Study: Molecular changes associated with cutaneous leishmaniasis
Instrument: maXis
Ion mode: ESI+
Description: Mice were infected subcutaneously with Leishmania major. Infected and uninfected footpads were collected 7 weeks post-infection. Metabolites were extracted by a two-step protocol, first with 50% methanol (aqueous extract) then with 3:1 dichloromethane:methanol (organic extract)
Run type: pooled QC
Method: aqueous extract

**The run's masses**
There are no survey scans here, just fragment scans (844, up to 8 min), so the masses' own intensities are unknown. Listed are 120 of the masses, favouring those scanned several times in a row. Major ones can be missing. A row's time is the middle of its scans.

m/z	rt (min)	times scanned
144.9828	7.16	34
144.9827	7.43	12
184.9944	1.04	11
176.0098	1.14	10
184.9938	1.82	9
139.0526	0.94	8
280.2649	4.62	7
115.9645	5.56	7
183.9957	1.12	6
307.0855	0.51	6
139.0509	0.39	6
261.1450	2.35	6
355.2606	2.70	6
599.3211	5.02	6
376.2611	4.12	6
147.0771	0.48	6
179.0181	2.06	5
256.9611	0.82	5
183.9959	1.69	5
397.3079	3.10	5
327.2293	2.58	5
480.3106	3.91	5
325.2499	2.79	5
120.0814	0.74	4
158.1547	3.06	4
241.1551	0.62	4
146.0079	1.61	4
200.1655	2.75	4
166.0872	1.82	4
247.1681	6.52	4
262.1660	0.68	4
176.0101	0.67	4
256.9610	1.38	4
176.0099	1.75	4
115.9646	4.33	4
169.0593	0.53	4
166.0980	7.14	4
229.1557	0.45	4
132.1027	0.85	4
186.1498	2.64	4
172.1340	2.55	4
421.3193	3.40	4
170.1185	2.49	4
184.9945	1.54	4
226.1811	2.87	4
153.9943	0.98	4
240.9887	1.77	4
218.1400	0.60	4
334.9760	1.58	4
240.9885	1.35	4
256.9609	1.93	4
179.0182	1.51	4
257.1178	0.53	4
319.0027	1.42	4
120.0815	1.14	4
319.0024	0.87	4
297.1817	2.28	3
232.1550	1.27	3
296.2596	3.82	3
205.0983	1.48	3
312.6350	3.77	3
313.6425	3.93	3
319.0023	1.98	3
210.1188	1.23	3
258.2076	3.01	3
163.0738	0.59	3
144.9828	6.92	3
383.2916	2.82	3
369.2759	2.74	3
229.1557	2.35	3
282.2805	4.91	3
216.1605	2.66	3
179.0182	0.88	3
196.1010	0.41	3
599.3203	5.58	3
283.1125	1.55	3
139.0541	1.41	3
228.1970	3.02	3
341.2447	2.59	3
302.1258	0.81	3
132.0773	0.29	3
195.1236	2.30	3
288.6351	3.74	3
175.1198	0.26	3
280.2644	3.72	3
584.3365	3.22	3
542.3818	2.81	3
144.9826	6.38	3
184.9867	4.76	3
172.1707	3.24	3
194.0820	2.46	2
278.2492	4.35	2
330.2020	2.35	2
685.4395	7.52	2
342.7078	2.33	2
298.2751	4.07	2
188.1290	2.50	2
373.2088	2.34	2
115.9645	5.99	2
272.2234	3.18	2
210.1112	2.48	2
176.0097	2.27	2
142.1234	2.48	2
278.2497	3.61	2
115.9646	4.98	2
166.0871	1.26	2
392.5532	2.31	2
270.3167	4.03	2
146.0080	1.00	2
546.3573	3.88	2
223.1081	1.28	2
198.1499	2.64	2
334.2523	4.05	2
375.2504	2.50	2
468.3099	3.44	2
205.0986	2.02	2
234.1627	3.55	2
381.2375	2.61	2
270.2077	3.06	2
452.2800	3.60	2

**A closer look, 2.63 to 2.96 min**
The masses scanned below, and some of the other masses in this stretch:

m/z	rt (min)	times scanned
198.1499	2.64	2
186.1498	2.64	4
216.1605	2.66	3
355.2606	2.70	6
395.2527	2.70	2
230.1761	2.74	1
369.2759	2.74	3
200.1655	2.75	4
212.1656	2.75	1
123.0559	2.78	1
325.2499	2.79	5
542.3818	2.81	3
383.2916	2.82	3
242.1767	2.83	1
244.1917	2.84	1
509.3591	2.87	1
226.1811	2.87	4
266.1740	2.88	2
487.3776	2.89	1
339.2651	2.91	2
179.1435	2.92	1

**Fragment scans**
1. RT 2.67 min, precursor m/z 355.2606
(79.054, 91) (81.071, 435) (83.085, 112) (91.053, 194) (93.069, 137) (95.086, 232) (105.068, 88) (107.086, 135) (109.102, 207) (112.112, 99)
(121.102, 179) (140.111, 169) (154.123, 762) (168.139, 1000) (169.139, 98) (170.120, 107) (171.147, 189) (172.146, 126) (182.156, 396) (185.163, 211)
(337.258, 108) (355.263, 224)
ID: Ion formula C19H35N2O4+; adduct and structure open. A better scan would help confirm this.
Assigned peaks:
355.263 C19H35N2O4+ precursor
185.163 C10H21N2O+
182.156 C11H20NO+
168.139 C10H18NO+
154.123 C9H16NO+
121.102 C9H13+
112.112 C7H14N+
109.102 C8H13+
107.086 C8H11+
105.068 C3H9N2O2+
95.086 C7H11+
93.069 C7H9+
91.053 C7H7+
83.085 C6H11+
81.071 C6H9+
79.054 C6H7+

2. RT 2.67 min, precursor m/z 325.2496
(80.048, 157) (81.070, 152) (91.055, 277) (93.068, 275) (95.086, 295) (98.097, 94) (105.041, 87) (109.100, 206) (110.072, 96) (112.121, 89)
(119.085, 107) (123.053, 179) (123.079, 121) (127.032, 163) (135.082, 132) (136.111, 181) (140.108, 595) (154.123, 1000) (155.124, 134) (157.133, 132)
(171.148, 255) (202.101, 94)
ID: Ion formula probably C18H33N2O3+. A better scan would help confirm this.
Assigned peaks:
171.148 C9H19N2O+
157.133 C8H17N2O+
154.123 C9H16NO+
140.108 C8H14NO+
136.111 C9H14N+
123.079 C8H11O+
119.085 C9H11+
109.100 C8H13+
98.097 C6H12N+
95.086 C7H11+
93.068 C7H9+
91.055 C7H7+
81.070 C6H9+

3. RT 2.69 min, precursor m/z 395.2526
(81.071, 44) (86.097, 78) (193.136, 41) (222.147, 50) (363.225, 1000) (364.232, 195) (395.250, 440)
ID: Ion formula probably C19H36N2NaO5+. A better scan would help confirm this.
Assigned peaks:
395.250 C19H36N2NaO5+ precursor
363.225 C18H32N2NaO4+ (CH4O lost)
193.136 C11H17N2O+
86.097 C5H12N+
81.071 C6H9+

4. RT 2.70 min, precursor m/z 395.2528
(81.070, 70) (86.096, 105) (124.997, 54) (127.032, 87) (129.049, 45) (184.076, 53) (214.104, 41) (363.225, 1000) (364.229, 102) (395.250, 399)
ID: Ion formula probably C19H36N2NaO5+. A better scan would help confirm this.
Assigned peaks:
395.250 C19H36N2NaO5+ precursor
363.225 C18H32N2NaO4+ (CH4O lost)
214.104 C8H17NNaO4+
184.076 C12H10NO+
86.096 C5H12N+
81.070 C6H9+

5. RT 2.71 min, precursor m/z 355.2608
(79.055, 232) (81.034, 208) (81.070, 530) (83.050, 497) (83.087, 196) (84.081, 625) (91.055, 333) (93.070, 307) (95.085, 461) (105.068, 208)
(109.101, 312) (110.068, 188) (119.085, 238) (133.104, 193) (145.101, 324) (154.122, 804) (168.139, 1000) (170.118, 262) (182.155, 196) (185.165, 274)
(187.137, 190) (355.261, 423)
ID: Ion formula C19H35N2O4+; adduct and structure open. A better scan would help confirm this.
Assigned peaks:
355.261 C19H35N2O4+ precursor
185.165 C10H21N2O+
182.155 C11H20NO+
170.118 C9H16NO2+
168.139 C10H18NO+
154.122 C9H16NO+
145.101 C11H13+
119.085 C9H11+
109.101 C8H13+
105.068 C8H9+
95.085 C7H11+
93.070 C7H9+
91.055 C7H7+
84.081 C5H10N+
83.087 C6H11+
83.050 C5H7O+
81.070 C6H9+
81.034 C5H5O+
79.055 C6H7+

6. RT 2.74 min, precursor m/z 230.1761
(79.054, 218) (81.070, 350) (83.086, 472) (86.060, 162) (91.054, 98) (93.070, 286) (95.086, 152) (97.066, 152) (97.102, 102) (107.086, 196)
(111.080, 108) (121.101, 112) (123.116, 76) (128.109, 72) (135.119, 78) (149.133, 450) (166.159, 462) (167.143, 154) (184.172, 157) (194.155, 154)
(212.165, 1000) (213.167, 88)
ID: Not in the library, but it fragments like Dodecanedioic acid (O=C(O)CCCCCCCCCCC(=O)O) offset by -0.9840 = +HN -O. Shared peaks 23, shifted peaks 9. Ion C12H24NO3+, neutral C12H23NO3. The link is tentative.
Assigned peaks:
212.165 C12H22NO2+ (H2O lost)
194.155 C12H20NO+ (2 H2O lost)
184.172 C11H22NO+ (CH2O2 lost)
167.143 C11H19O+ (CH5NO2 lost)
166.159 C11H20N+ (CH2O2 + H2O lost)
149.133 C11H17+
135.119 C10H15+
128.109 C7H14NO+
123.116 C9H15+
121.101 C9H13+
111.080 C7H11O+
107.086 C8H11+
97.102 C7H13+
97.066 C6H9O+
95.086 C7H11+
93.070 C7H9+
91.054 C7H7+
83.086 C6H11+
81.070 C6H9+
79.054 C6H7+

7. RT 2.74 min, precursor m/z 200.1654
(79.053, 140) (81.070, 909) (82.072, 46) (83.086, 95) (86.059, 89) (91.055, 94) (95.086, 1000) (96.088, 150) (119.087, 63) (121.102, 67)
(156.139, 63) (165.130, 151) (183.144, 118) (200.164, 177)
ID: Ion formula probably C11H22NO2+.
Assigned peaks:
200.164 C11H22NO2+ precursor
156.139 C9H18NO+ (C2H4O lost)
121.102 C9H13+
119.087 C9H11+
95.086 C7H11+
91.055 C7H7+
86.059 C4H8NO+
83.086 C6H11+
81.070 C6H9+
79.053 C6H7+

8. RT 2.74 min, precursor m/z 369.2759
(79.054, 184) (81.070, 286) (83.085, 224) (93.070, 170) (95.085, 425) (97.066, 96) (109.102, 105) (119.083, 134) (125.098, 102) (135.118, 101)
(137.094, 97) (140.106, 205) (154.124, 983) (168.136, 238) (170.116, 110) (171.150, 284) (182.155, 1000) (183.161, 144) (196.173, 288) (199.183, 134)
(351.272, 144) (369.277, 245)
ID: Ion formula probably C20H37N2O4+. A better scan would help confirm this.
Assigned peaks:
182.155 C11H20NO+
171.150 C9H19N2O+
168.136 C10H18NO+
154.124 C9H16NO+
140.106 C8H14NO+
137.094 C9H13O+
135.118 C10H15+
119.083 C4H11N2O2+
109.102 C8H13+
97.066 C6H9O+
95.085 C7H11+
93.070 C7H9+
83.085 C6H11+
81.070 C6H9+
79.054 C6H7+
Candidates for C20H36N2O4 [M+H]+, with the chance of each:
NCC1(CC(=O)OCCOC(=O)CC2(CN)CCCCC2)CCCCC1 (24%)
something else (76%)

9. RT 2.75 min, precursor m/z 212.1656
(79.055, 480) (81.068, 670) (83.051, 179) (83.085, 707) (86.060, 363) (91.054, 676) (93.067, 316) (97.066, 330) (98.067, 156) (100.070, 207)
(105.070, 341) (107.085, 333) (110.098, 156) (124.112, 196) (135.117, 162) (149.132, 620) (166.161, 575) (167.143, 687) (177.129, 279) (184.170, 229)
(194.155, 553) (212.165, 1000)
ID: Ion formula C12H22NO2+; adduct and structure open.
Assigned peaks:
212.165 C12H22NO2+ precursor
194.155 C12H20NO+ (H2O lost)
184.170 C11H22NO+ (CO lost)
177.129 C12H17O+ (H2O + NH3 lost)
167.143 C11H19O+ (CH3NO lost)
166.161 C11H20N+ (CH2O2 lost)
149.132 C11H17+ (CH5NO2 lost)
135.117 C10H15+ (C2H7NO2 lost)
124.112 C8H14N+ (C4H8O2 lost)
110.098 C7H12N+
107.085 C8H11+
105.070 C8H9+
97.066 C6H9O+
91.054 C7H7+
86.060 C4H8NO+
83.085 C6H11+
81.068 C6H9+
79.055 C6H7+

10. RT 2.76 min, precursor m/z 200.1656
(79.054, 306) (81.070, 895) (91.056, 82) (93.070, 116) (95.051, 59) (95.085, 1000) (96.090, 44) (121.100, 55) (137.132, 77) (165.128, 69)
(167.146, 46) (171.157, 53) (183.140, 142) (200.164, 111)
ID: Ion formula probably C11H22NO2+.
Assigned peaks:
200.164 C11H22NO2+ precursor
183.140 C11H19O2+ (NH3 lost)
165.128 C11H17O+ (H2O + NH3 lost)
137.132 C10H17+ (CH5NO2 lost)
121.100 C9H13+
95.085 C7H11+
95.051 C6H7O+
93.070 C7H9+
91.056 C7H7+
81.070 C6H9+
79.054 C6H7+

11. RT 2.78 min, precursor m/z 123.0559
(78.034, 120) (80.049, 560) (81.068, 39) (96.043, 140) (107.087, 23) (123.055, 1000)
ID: [M+H]+ of C6H6N2O, probably Nicotinamide, NC(=O)c1cccnc1. Likely class: Pyridines and derivatives.
Assigned peaks:
123.055 C6H7N2O+ precursor
96.043 C5H6NO+ (HCN lost)
80.049 C5H6N+ (HNCO lost)
78.034 C5H4N+ (CH3NO lost)
Candidates for C6H6N2O [M+H]+, with the chance of each:
Nicotinamide, NC(=O)c1cccnc1 (89%)
something else (11%)

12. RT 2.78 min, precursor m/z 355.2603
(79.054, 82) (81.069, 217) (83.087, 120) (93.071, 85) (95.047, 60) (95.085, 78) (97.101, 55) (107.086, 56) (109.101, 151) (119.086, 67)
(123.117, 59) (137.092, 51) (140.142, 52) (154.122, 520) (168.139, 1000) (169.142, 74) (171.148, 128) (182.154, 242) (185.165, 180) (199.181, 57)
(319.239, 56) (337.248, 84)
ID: Ion formula C19H35N2O4+; adduct and structure open.
Assigned peaks:
337.248 C19H33N2O3+ (H2O lost)
319.239 C19H31N2O2+ (2 H2O lost)
199.181 C11H23N2O+
185.165 C10H21N2O+
182.154 C11H20NO+
171.148 C9H19N2O+
168.139 C10H18NO+
154.122 C9H16NO+
140.142 C9H18N+
137.092 C4H13N2O3+
123.117 C9H15+
119.086 C9H11+
109.101 C8H13+
107.086 C8H11+
97.101 C7H13+
95.085 C7H11+
93.071 C7H9+
83.087 C6H11+
81.069 C6H9+
79.054 C6H7+

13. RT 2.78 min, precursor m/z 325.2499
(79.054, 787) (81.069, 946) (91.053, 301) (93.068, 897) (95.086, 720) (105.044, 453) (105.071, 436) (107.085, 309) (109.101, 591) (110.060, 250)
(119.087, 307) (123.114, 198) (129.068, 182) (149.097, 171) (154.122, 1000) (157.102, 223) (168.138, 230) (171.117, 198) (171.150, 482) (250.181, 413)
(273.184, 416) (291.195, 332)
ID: Ion formula probably C18H33N2O3+.
Assigned peaks:
250.181 C15H24NO2+ (C3H9NO lost)
171.150 C9H19N2O+
171.117 C13H15+
168.138 C10H18NO+
157.102 C12H13+
154.122 C9H16NO+
149.097 C10H13O+
119.087 C9H11+
110.060 C6H8NO+
109.101 C8H13+
107.085 C8H11+
105.071 C8H9+
105.044 C6H5N2+
95.086 C7H11+
93.068 C7H9+
91.053 C7H7+
81.069 C6H9+
79.054 C6H7+

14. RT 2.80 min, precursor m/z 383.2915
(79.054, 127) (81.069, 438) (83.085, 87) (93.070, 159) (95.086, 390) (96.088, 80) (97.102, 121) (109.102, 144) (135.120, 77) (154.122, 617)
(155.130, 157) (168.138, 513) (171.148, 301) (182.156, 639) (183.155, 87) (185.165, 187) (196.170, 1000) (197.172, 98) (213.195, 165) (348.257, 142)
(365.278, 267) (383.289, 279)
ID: Ion formula C21H39N2O4+; adduct and structure open.
Assigned peaks:
383.289 C21H39N2O4+ precursor
365.278 C21H37N2O3+ (H2O lost)
348.257 C21H34NO3+ (H2O + NH3 lost)
213.195 C12H25N2O+
196.170 C12H22NO+
185.165 C10H21N2O+
182.156 C11H20NO+
171.148 C9H19N2O+
168.138 C10H18NO+
154.122 C9H16NO+
109.102 C8H13+
97.102 C7H13+
95.086 C7H11+
93.070 C7H9+
83.085 C6H11+
81.069 C6H9+
79.054 C6H7+

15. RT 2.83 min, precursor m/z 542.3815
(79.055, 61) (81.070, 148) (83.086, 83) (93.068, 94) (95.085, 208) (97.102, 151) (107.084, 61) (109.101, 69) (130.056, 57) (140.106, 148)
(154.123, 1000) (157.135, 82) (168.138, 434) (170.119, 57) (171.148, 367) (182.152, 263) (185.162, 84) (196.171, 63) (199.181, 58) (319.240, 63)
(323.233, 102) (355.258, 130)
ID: By mass alone: 97.102 C7H13+, 83.086 C6H11+, 79.055 C6H7+.

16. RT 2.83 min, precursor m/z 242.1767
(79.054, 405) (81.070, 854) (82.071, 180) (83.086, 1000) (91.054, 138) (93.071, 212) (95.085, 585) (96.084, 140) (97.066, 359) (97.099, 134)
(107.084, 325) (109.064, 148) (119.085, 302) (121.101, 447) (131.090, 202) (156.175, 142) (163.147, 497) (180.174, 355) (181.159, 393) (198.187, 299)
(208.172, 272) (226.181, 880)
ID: Ion formula C13H24NO3+; adduct and structure open.
Assigned peaks:
198.187 C12H24NO+ (CO2 lost)
181.159 C12H21O+ (CH3NO2 lost)
180.174 C12H22N+ (CH2O3 lost)
163.147 C12H19+ (CH5NO3 lost)
156.175 C10H22N+ (C3H2O3 lost)
121.101 C9H13+
119.085 C9H11+
109.064 C7H9O+
107.084 C8H11+
97.066 C6H9O+
95.085 C7H11+
93.071 C7H9+
91.054 C7H7+
83.086 C6H11+
81.070 C6H9+
79.054 C6H7+
Candidates for C13H25NO4 [M+H-H2O]+, with the chance of each:
13-(hydroxyamino)-13-oxotridecanoic acid, O=C(O)CCCCCCCCCCCC(=O)NO (17%)
something else (83%)

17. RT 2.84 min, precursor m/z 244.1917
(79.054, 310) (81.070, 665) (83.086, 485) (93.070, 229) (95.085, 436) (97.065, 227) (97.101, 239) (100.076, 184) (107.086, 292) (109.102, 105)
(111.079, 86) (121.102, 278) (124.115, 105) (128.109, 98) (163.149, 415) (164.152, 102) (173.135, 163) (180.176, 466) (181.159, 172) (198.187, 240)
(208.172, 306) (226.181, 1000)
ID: Ion formula C13H26NO3+; adduct and structure open.
Assigned peaks:
226.181 C13H24NO2+ (H2O lost)
198.187 C12H24NO+ (CH2O2 lost)
181.159 C12H21O+ (CH5NO2 lost)
180.176 C12H22N+ (CH2O2 + H2O lost)
163.149 C12H19+
128.109 C7H14NO+
121.102 C9H13+
111.079 C7H11O+
109.102 C8H13+
107.086 C8H11+
100.076 C5H10NO+
97.101 C7H13+
97.065 C6H9O+
95.085 C7H11+
93.070 C7H9+
83.086 C6H11+
81.070 C6H9+
79.054 C6H7+

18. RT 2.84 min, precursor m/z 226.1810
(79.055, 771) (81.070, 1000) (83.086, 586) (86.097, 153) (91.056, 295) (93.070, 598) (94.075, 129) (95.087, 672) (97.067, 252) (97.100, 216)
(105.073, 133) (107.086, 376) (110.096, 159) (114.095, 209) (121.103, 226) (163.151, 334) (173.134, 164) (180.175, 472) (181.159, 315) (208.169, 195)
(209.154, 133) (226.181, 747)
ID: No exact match. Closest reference: Brassylic acid, O=C(O)CCCCCCCCCCCC(=O)O ([M+H-H2O]+ 227.1642), shifted by -0.9840 (+HN -O). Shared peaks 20, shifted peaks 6. Ion formula C13H24NO2+. The scaffold is a hypothesis.
Assigned peaks:
226.181 C13H24NO2+ precursor
209.154 C13H21O2+ (NH3 lost)
208.169 C13H22NO+ (H2O lost)
181.159 C12H21O+ (CH3NO lost)
180.175 C12H22N+ (CH2O2 lost)
173.134 C13H17+ (2 H2O + NH3 lost)
110.096 C7H12N+
107.086 C8H11+
97.100 C7H13+
95.087 C7H11+
93.070 C7H9+
91.056 C7H7+
83.086 C6H11+
81.070 C6H9+
79.055 C6H7+

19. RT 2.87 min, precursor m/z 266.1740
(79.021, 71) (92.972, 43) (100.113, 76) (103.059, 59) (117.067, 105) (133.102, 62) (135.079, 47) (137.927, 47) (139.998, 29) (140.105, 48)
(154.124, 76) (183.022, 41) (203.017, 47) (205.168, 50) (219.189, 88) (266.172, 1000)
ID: Ion formula C13H25NNaO3+; adduct and structure open. Another ion of the same compound would help confirm this.
Assigned peaks:
266.172 C13H25NNaO3+ precursor
154.124 C9H16NO+
140.105 C6H15NNaO+
133.102 C10H13+
100.113 C6H14N+

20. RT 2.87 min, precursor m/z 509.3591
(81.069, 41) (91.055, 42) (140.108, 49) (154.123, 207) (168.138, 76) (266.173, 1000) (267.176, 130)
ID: Ion formula C26H50N2NaO6+; adduct and structure open. Another ion of the same compound would help confirm this.
Assigned peaks:
168.138 C10H18NO+
154.123 C9H16NO+
140.108 C8H14NO+
91.055 C7H7+

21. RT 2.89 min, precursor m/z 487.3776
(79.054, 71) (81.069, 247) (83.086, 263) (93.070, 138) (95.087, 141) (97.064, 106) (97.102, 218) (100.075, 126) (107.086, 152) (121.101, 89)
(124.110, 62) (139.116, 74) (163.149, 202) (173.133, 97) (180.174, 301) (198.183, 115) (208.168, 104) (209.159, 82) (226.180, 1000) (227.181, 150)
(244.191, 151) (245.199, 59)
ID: Ion formula C26H51N2O6+; adduct and structure open. Likely class: Fatty Acyls.
Assigned peaks:
244.191 C13H26NO3+
226.180 C13H24NO2+
208.168 C13H22NO+
180.174 C12H22N+
173.133 C13H17+
163.149 C12H19+
121.101 C9H13+
107.086 C8H11+
100.075 C5H10NO+
97.102 C7H13+
97.064 C6H9O+
95.087 C7H11+
93.070 C7H9+
83.086 C6H11+
81.069 C6H9+
79.054 C6H7+

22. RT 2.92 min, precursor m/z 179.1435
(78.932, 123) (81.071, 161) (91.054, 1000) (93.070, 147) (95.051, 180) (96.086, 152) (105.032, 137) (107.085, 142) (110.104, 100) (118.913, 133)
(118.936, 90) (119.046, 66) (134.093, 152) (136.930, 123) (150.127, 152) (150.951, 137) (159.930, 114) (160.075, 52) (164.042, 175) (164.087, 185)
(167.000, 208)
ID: Ion formula probably C12H19O+.

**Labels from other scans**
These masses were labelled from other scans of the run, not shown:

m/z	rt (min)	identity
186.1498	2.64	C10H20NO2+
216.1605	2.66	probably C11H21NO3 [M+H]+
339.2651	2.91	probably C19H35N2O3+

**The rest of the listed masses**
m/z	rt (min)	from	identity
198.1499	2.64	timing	probably [M+H-H2O]+ of the molecule that gives 216.1605 (C11H21NO3)
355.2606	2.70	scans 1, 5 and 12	probably C19H35N2O4+
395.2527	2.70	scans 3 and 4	tentatively C19H36N2NaO5+
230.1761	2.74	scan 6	C12H24NO3+
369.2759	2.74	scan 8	tentatively C20H37N2O4+
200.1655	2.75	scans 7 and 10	tentatively C11H22NO2+
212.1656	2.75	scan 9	C12H22NO2+
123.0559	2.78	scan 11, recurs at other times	likely Nicotinamide, C6H6N2O [M+H]+ (perhaps background, or a peak's tail)
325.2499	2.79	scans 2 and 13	tentatively C18H33N2O3+
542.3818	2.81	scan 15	unknown
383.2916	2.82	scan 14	C21H39N2O4+
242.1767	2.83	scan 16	C13H24NO3+
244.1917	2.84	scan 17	C13H26NO3+
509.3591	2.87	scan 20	probably C26H50N2NaO6+
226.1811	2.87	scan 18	C13H24NO2+
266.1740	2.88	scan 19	probably C13H25NNaO3+
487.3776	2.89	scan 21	C26H51N2O6+
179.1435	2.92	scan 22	tentatively C12H19O+

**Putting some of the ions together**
- At 2.66 min, 2 masses probably come from one molecule, C11H21NO3: 216.1605 [M+H]+ and 198.1499 [M+H-H2O]+.